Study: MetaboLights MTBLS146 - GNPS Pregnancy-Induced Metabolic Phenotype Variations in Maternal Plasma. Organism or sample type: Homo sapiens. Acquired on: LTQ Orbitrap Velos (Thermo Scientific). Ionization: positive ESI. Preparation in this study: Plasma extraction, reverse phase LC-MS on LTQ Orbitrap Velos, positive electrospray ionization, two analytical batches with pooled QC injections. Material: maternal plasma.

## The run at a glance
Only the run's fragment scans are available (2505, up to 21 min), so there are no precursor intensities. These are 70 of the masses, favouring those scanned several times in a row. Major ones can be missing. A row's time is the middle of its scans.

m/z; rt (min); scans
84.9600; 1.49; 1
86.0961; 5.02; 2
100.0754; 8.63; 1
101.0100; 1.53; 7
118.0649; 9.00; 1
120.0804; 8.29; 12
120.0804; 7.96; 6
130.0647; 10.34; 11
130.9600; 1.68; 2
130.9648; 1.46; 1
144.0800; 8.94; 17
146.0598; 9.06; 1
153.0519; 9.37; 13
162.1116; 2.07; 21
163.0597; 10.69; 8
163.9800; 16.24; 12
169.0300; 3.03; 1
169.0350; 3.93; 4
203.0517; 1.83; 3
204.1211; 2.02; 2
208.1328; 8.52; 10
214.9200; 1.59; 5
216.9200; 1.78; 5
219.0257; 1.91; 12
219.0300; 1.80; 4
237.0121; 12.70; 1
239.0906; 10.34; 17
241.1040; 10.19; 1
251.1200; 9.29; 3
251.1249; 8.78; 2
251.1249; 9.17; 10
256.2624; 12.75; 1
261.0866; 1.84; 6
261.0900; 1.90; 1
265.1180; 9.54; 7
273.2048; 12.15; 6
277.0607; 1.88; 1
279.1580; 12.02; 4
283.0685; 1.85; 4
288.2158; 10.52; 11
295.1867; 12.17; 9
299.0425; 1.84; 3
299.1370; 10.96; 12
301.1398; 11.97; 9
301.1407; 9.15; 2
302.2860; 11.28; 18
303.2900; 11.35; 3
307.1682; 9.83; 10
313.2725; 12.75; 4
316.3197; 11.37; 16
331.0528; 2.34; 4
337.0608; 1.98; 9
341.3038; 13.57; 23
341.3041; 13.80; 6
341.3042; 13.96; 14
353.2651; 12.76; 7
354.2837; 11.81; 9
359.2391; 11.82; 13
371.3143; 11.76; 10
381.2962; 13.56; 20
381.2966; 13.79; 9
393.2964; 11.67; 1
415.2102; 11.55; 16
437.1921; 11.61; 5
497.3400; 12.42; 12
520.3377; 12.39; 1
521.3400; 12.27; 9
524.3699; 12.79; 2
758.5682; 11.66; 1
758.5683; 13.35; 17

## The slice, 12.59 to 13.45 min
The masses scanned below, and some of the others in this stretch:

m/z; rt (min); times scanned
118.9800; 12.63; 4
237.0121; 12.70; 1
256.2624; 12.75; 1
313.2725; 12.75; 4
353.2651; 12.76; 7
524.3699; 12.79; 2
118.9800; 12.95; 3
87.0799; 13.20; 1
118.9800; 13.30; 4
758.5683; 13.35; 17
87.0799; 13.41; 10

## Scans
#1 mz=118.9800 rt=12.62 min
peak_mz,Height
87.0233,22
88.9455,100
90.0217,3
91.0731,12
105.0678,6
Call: Likely inorganic or metal-containing ion. A better scan would help confirm this. Estimated probability 0.78.

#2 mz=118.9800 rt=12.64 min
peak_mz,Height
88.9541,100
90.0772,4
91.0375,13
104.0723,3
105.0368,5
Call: Likely inorganic or metal-containing ion. A better scan would help confirm this. Estimated probability 0.78.

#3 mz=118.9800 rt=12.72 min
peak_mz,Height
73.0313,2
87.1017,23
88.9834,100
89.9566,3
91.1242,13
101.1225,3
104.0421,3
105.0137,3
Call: Likely inorganic or metal-containing ion. A better scan would help confirm this. Estimated probability 0.78.

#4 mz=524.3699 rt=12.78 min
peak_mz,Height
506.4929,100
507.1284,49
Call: Best ion formula, uncertain: C26H55NO7P+. A better scan would help confirm this. Much of the strong signal is not assigned to this ion.

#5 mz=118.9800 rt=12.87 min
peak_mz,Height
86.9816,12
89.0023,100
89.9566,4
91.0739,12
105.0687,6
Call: Likely inorganic or metal-containing ion. A better scan would help confirm this. Estimated probability 0.78.

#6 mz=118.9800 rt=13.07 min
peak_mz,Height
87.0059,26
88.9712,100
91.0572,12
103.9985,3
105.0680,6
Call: Likely inorganic or metal-containing ion. Estimated probability 0.80.

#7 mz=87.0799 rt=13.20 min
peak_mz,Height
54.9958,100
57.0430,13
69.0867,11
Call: Best ion formula, uncertain: C5H11O+. A better scan would help confirm this. Much of the strong signal is not assigned to this ion.

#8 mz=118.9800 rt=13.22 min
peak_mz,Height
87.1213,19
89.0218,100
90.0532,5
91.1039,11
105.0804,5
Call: Likely inorganic or metal-containing ion. A better scan would help confirm this. Estimated probability 0.78.

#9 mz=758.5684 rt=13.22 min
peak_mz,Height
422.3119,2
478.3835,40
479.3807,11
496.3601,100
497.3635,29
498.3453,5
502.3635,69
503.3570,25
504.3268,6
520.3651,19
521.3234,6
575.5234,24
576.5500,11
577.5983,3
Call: Best ion formula, uncertain: C42H81NO8P+. A better scan would help confirm this.

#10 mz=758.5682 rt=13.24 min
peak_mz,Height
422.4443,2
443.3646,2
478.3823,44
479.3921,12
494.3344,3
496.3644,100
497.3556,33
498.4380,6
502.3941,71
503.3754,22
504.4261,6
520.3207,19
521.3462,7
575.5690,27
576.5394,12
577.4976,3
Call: Composition C42H81NO8P+; not identified further. A better scan would help confirm this.

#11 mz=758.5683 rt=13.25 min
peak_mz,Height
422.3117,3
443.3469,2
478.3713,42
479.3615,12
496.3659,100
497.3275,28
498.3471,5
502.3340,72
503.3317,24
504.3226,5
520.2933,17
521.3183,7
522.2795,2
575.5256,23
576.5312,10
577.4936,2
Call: Composition C42H81NO8P+; not identified further. A better scan would help confirm this.

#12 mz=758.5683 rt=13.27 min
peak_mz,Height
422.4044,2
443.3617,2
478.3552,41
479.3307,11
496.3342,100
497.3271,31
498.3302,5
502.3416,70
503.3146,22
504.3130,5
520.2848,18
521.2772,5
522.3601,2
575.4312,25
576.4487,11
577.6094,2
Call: Best ion formula, uncertain: C42H81NO8P+. A better scan would help confirm this. Estimated probability 0.52.
Peaks:
- 478.3552: C28H48NO5+
- 503.3146: C26H48O7P+
- 504.3130: C25H47NO7P+

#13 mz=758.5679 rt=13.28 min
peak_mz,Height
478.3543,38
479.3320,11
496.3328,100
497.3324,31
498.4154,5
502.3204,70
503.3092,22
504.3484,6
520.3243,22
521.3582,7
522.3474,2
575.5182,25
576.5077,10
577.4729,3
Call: Best ion formula, uncertain: C42H81NO8P+. A better scan would help confirm this. Estimated probability 0.58.
Peaks:
- 478.3543: C28H48NO5+
- 498.4154: C29H56NO5+
- 503.3092: C26H48O7P+
- 521.3582: C27H54O7P+
- 576.5077: C33H71NO4P+

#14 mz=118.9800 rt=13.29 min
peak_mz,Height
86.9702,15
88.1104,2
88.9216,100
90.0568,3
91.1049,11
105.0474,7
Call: Likely inorganic or metal-containing ion. A better scan would help confirm this. Estimated probability 0.78.

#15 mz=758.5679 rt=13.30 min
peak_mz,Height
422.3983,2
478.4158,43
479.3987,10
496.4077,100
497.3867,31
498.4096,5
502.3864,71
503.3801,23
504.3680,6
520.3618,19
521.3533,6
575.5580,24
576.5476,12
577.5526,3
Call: Best ion formula, uncertain: C42H81NO8P+. A better scan would help confirm this. Estimated probability 0.76.
Peaks:
- 496.4077: C26H59NO5P+
- 575.5580: C35H76O3P+

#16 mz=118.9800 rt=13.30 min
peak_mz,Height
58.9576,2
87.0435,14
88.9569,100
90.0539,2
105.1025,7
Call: Likely inorganic or metal-containing ion. A better scan would help confirm this. Estimated probability 0.78.

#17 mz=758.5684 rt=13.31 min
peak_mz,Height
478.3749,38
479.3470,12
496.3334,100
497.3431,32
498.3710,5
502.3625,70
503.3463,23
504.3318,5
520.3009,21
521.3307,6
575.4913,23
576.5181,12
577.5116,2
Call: A weak lead: PC 34:2, C42H80NO8P, [M+H]+. A better scan would help confirm this. Estimated probability 0.57.
Peaks:
- 479.3470: C25H52O6P+
- 498.3710: C28H53NO4P+
- 502.3625: C27H53NO5P+
- 503.3463: C27H52O6P+
- 520.3009: C25H47NO8P+

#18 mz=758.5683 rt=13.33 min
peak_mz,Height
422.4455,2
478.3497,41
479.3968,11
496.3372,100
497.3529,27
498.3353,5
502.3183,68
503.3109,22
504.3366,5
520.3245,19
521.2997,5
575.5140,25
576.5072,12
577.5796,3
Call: Best ion formula, uncertain: C42H81NO8P+. A better scan would help confirm this. Estimated probability 0.59.
Peaks:
- 496.3372: C24H51NO7P+
- 498.3353: C27H49NO5P+
- 503.3109: C26H48O7P+
- 576.5072: C33H71NO4P+

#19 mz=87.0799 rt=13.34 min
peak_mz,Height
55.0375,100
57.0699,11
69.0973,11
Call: Composition C5H11O+; not identified further. A better scan would help confirm this. Much of the strong signal is not assigned to this ion.

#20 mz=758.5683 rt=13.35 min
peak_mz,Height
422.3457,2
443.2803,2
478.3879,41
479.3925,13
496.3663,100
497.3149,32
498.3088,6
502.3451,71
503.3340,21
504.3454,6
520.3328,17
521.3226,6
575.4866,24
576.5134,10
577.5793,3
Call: Composition C42H81NO8P+; not identified further. A better scan would help confirm this.

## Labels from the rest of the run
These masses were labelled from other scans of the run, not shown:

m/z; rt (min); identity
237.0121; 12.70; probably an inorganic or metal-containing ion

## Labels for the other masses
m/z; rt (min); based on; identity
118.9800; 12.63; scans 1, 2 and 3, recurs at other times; probably an inorganic or metal-containing ion (perhaps background, or a peak's tail)
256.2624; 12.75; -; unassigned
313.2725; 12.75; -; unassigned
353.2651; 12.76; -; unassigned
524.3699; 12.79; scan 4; tentatively C26H55NO7P+ (the spectrum may be mixed)
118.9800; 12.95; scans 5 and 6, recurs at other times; probably an inorganic or metal-containing ion (perhaps background, or a peak's tail)
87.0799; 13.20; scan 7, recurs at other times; tentatively C5H11O+ (the spectrum may be mixed) (perhaps background, or a peak's tail)
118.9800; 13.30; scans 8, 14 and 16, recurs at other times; probably an inorganic or metal-containing ion (perhaps background, or a peak's tail)
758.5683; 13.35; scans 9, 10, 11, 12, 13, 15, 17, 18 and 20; tentatively PC 34:2, C42H80NO8P [M+H]+
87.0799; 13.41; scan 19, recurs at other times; probably C5H11O+ (the spectrum may be mixed) (perhaps background, or a peak's tail)